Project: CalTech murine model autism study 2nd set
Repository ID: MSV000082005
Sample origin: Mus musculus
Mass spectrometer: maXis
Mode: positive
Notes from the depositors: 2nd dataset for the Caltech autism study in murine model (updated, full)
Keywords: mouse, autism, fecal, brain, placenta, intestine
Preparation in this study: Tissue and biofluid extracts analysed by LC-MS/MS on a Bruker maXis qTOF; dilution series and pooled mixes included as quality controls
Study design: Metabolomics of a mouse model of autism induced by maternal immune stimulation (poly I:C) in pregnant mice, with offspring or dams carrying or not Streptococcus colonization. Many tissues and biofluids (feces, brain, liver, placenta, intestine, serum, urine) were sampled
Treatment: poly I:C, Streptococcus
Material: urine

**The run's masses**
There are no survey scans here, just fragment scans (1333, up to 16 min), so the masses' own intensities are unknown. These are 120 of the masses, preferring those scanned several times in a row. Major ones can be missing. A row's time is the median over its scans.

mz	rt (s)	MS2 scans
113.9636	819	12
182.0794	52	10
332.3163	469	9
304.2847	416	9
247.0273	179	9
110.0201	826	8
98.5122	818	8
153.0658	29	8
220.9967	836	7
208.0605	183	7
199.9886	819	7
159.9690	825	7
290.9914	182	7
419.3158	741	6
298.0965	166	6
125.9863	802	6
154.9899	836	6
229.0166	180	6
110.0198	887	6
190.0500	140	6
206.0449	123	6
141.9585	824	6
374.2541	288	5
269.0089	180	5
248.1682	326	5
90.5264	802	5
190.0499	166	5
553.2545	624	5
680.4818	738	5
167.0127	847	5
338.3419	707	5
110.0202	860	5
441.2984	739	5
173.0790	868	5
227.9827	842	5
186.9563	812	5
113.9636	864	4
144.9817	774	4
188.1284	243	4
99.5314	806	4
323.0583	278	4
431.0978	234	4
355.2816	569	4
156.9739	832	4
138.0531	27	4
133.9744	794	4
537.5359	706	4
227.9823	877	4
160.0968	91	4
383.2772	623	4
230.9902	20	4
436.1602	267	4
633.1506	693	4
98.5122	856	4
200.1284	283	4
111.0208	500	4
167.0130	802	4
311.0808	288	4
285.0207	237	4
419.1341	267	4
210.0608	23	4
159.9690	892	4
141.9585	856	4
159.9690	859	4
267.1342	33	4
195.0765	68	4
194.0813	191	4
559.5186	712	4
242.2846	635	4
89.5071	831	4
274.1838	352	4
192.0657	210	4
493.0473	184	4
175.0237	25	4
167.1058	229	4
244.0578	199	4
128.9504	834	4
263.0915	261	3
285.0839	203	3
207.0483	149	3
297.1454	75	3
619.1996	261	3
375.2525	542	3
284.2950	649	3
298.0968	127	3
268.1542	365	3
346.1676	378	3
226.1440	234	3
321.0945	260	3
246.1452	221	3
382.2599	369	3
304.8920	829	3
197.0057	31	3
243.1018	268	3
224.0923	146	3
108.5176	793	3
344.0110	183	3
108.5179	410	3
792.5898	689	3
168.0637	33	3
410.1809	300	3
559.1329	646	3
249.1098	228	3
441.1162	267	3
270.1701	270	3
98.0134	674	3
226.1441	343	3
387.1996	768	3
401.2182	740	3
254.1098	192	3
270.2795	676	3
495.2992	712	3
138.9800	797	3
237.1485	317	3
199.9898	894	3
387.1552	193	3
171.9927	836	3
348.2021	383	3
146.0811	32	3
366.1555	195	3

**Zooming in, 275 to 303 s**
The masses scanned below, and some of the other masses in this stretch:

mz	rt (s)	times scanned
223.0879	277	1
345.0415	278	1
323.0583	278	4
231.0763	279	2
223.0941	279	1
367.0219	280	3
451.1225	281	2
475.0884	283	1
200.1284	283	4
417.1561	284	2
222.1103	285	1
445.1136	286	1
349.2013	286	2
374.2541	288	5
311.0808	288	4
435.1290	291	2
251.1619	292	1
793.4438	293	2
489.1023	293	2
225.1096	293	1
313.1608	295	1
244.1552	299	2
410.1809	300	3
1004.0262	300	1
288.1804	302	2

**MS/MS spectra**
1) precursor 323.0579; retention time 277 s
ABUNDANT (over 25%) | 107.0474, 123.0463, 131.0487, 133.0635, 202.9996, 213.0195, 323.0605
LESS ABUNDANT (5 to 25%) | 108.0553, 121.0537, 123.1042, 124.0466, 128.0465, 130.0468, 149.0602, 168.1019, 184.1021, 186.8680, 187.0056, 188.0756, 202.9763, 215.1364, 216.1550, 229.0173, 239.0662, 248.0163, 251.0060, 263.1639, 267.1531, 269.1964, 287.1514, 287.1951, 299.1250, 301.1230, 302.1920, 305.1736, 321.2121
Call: Ion formula C15H15O6S+; adduct and structure open. This scan alone may not settle the call.

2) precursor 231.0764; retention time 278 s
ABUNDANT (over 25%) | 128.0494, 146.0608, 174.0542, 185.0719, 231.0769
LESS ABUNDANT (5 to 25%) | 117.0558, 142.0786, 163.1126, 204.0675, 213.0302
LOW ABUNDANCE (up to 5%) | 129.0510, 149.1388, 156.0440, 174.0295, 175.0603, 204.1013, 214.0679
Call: Ion C12H11N2O3+, likely [M+H]+ of C12H10N2O3; structure open.
Ranked candidates for C12H10N2O3 [M+H]+: 2-(quinoline-2-carbonylamino)acetic acid, O=C(O)CNC(=O)c1ccc2ccccc2n1: 0.48 | 2-(isoquinoline-1-carbonylamino)acetic acid, O=C(O)CNC(=O)c1nccc2ccccc12 (in silico): 0.04 | something else: 0.48
Peak assignments: m/z 231.0769 precursor | m/z 204.0675 C11H10NO3+ (loss of HCN) | m/z 185.0719 C11H9N2O+ (loss of CH2O2) | m/z 174.0542 C10H8NO2+ (loss of C2H3NO) | m/z 156.0440 C10H6NO+ (loss of C2H5NO2) | m/z 146.0608 C9H8NO+ (loss of C3H3NO2) | m/z 142.0786 C11H10+• | m/z 128.0494 C9H6N+ (loss of C3H5NO3)

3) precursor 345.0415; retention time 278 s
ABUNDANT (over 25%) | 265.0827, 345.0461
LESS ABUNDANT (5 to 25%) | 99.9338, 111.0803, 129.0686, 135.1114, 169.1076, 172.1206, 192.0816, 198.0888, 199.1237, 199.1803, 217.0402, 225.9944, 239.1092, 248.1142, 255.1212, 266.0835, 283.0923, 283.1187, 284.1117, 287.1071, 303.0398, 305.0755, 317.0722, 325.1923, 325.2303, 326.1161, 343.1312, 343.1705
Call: Ion formula C15H14NaO6S+; adduct and structure open. Another ion of the same compound would help confirm this. Much of the strong signal is not assigned to this ion.

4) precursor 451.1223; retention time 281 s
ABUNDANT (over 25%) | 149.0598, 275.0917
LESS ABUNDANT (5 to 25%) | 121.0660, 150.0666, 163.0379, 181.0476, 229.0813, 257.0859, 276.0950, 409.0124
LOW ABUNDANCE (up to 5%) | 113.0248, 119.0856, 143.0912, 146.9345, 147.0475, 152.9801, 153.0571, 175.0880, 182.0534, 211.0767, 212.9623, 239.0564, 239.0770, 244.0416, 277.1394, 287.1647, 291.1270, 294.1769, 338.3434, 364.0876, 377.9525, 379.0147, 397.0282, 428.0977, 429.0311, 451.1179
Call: Tentative composition C21H23O11+. This scan alone may not settle the call.
Peak assignments: m/z 275.0917 C15H15O5+ (loss of C6H8O6) | m/z 211.0767 C14H11O2+ | m/z 149.0598 C9H9O2+ | m/z 121.0660 C8H9O+

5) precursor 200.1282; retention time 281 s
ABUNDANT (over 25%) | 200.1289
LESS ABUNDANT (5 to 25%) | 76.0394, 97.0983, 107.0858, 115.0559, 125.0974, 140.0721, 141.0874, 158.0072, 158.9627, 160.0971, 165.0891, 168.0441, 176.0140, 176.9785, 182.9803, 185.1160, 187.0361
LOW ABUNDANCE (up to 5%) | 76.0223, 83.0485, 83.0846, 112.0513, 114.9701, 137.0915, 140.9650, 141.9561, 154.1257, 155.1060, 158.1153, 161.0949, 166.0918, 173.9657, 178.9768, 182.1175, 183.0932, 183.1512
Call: Ion C10H18NO3+, likely [M+H]+ of C10H17NO3; structure open.

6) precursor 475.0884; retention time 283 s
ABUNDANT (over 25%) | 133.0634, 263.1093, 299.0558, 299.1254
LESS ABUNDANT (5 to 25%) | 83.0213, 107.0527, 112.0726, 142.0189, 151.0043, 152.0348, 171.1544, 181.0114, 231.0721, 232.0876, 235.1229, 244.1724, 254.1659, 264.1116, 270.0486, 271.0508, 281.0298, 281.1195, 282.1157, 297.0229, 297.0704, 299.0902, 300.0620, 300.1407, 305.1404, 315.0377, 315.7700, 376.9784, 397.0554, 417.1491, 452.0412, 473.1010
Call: Tentative composition C22H19O12+. This scan alone may not settle the call.

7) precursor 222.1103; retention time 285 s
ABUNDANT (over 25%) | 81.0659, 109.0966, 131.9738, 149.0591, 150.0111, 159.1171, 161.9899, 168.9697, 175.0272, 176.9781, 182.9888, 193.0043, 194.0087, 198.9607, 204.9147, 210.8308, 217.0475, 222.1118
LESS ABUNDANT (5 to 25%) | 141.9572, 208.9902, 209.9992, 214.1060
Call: Appears at about the same time as scan 5, and the two masses fit one molecule, C10H17NO3, as [M+H]+ there and [M+Na]+ here. The ion is then C10H17NNaO3+.

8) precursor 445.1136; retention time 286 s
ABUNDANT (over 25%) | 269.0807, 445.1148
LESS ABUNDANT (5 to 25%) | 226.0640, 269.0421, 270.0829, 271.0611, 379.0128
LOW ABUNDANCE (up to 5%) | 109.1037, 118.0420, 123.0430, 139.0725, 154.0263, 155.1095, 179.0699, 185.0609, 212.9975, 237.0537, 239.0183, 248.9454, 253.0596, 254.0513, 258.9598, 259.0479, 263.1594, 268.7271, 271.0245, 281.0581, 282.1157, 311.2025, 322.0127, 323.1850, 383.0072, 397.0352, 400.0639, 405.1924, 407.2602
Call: Tentative composition C22H21O10+.
Ranked candidates for C22H20O10 [M+H]+: COc1cc2oc(=O)cc(-c3ccccc3)c2cc1OC1OC(C(=O)O)C(O)C(O)C1O: 0.08 | COc1cc2c(=O)c(-c3ccccc3)coc2cc1OC1OC(C(=O)O)C(O)C(O)C1O: 0.07 | Formononetin 7-O-glucuronide, COc1ccc(-c2coc3cc(OC4OC(C(=O)O)C(O)C(O)C4O)ccc3c2=O)cc1: 0.07 | COc1ccc2c(=O)c(-c3ccccc3)coc2c1OC1OC(C(=O)O)C(O)C(O)C1O: 0.06 | something else: 0.72
Peak assignments: m/z 445.1148 precursor | m/z 271.0611 C15H11O5+ (loss of C7H10O5) | m/z 269.0807 C16H13O4+ (loss of C6H8O6)

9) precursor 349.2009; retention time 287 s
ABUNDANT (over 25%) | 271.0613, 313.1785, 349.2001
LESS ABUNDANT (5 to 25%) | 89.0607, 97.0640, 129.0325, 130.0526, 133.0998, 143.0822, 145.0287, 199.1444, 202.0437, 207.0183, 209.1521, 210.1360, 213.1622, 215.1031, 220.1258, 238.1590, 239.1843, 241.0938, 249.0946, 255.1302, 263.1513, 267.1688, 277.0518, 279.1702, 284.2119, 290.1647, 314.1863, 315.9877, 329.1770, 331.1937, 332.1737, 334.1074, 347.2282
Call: Ion C20H29O5+, likely [M+H]+ of C20H28O5; structure open.

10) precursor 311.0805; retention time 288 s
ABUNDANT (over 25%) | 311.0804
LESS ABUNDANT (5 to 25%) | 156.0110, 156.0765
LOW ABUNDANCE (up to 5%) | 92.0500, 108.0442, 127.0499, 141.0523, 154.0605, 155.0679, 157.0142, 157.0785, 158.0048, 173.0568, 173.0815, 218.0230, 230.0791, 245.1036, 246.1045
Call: [M+H]+ of C12H14N4O4S: Sulfadimethoxine, COc1cc(NS(=O)(=O)c2ccc(N)cc2)nc(OC)n1, or an isomer much like it.
Ranked candidates for C12H14N4O4S [M+H]+: Sulfadimethoxine, COc1cc(NS(=O)(=O)c2ccc(N)cc2)nc(OC)n1: 0.40 | sulphamoprine, COc1cc(OC)nc(NS(=O)(=O)c2ccc(N)cc2)n1: 0.09 | Sulfadoxine, COc1ncnc(NS(=O)(=O)c2ccc(N)cc2)c1OC: 0.05 | something else: 0.46
Peak assignments: m/z 311.0804 precursor | m/z 245.1036 C12H13N4O2+ (loss of H2O2S) | m/z 218.0230 C6H8N3O4S+ (loss of C6H7N) | m/z 173.0568 C6H9N2O4+ (loss of C6H6N2S) | m/z 156.0765 C6H10N3O2+ (loss of C6H5NO2S) | m/z 156.0110 C6H6NO2S+ (loss of C6H9N3O2) | m/z 154.0605 C6H8N3O2+ (loss of C6H7NO2S) | m/z 108.0442 C6H6NO+ | m/z 92.0500 C6H6N+

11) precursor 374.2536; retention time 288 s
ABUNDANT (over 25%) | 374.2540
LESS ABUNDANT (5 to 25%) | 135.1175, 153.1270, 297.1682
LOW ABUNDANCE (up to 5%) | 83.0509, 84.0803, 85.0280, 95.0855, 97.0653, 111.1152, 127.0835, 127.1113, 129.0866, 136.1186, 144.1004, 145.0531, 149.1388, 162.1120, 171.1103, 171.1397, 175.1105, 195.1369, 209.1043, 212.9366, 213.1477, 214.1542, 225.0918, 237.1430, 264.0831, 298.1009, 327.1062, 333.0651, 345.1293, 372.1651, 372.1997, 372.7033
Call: Tentative composition C19H36NO6+. This spectrum alone may not be enough to confirm it.
Peak assignments: m/z 374.2540 precursor | m/z 297.1682 C16H25O5+ | m/z 213.1477 C12H21O3+ (loss of C7H15NO3) | m/z 195.1369 C12H19O2+ (loss of C7H17NO4) | m/z 162.1120 C7H16NO3+ | m/z 153.1270 C10H17O+ | m/z 145.0531 C9H7NO+• | m/z 135.1175 C10H15+ | m/z 127.1113 C8H15O+ | m/z 97.0653 C6H9O+ | m/z 95.0855 C7H11+ | m/z 85.0280 C4H5O2+ | m/z 84.0803 C5H10N+

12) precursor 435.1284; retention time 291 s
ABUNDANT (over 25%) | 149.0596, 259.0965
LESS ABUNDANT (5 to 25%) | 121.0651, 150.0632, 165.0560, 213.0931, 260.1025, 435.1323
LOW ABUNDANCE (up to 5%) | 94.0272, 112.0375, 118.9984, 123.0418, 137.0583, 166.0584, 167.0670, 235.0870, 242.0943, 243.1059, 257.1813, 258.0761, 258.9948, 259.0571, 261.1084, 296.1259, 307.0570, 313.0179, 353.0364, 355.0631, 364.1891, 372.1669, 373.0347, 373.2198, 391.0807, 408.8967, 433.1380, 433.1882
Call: Ion C21H23O10+, likely [M+H]+ of C21H22O10; structure open. Likely class: Stilbenes.
Ranked candidates for C21H22O10 [M+H]+: CC(C(=O)c1ccc(OC2OC(C(=O)O)C(O)C(O)C2O)cc1O)c1ccc(O)cc1: 0.22 | O=C(CCc1ccccc1O)c1cc(OC2OC(C(=O)O)C(O)C(O)C2O)ccc1O: 0.06 | O=C(CCc1ccccc1O)c1cc(O)ccc1OC1OC(C(=O)O)C(O)C(O)C1O: 0.04 | something else: 0.68
Peak assignments: m/z 435.1323 precursor | m/z 259.0965 C15H15O4+ (loss of C6H8O6) | m/z 213.0931 C14H13O2+ | m/z 165.0560 C9H9O3+ | m/z 149.0596 C9H9O2+ | m/z 121.0651 C8H9O+

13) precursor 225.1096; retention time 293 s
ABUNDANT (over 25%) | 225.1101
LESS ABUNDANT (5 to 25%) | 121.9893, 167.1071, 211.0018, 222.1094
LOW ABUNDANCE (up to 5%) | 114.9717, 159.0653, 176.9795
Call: Ion formula C10H18NaO4+; adduct and structure open. Another ion of the same compound would help confirm this.

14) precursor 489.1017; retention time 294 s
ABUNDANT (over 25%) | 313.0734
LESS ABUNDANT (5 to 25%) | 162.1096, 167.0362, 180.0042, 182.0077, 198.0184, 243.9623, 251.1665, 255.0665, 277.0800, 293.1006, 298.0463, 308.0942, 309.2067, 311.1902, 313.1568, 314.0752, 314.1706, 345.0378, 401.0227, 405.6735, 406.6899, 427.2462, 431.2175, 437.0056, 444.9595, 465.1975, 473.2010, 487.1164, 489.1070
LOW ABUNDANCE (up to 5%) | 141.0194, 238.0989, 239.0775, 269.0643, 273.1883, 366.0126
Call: Ion C23H21O12+, likely [M+H]+ of C23H20O12; structure open. This scan alone may not settle the call.
Peak assignments: m/z 489.1070 precursor | m/z 313.0734 C17H13O6+ (loss of C6H8O6) | m/z 293.1006 C15H17O6+ (loss of C8H4O6) | m/z 269.0643 C12H13O7+ | m/z 255.0665 C15H11O4+ | m/z 141.0194 C6H5O4+

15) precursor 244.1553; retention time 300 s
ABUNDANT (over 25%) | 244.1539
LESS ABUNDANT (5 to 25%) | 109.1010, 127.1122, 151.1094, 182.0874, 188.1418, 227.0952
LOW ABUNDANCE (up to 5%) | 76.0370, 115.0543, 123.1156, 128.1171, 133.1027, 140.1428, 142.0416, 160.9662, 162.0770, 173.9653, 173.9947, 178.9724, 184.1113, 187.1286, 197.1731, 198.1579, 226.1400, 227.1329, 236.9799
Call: Tentative composition C12H22NO4+.

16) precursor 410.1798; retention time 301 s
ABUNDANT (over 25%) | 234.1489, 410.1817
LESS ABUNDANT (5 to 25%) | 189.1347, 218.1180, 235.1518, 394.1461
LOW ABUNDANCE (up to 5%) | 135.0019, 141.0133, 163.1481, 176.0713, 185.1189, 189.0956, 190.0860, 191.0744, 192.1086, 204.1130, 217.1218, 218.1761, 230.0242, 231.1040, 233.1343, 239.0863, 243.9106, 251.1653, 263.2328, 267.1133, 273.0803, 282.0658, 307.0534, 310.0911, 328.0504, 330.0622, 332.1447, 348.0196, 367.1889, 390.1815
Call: Losses from the precursor: C6H8O6 to 234.1489.

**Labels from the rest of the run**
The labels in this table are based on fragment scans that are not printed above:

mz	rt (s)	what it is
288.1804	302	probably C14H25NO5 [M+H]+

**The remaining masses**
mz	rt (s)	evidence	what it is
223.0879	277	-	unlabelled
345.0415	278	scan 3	probably C15H14NaO6S+ (the spectrum may be mixed)
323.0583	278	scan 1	probably C15H15O6S+
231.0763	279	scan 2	probably C12H10N2O3 [M+H]+
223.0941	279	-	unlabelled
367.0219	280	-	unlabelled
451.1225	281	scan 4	tentatively C21H23O11+
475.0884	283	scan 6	tentatively C22H19O12+
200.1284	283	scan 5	probably C10H17NO3 [M+H]+
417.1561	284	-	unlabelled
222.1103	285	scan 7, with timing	probably [M+Na]+ of the molecule that gives 200.1284 (C10H17NO3)
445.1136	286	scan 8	tentatively C22H21O10+
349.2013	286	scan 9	probably C20H28O5 [M+H]+
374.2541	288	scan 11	tentatively C19H36NO6+
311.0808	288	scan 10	Sulfadimethoxine or an isomer, C12H14N4O4S [M+H]+, often an added standard
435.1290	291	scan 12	probably C21H22O10 [M+H]+
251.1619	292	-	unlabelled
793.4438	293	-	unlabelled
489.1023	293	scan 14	probably C23H20O12 [M+H]+
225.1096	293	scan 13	probably C10H18NaO4+
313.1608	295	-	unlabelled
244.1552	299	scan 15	tentatively C12H22NO4+
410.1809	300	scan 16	unlabelled
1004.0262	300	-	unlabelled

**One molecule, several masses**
- At 283 s, 2 masses probably come from one molecule, C10H17NO3: 200.1284 [M+H]+ and 222.1103 [M+Na]+.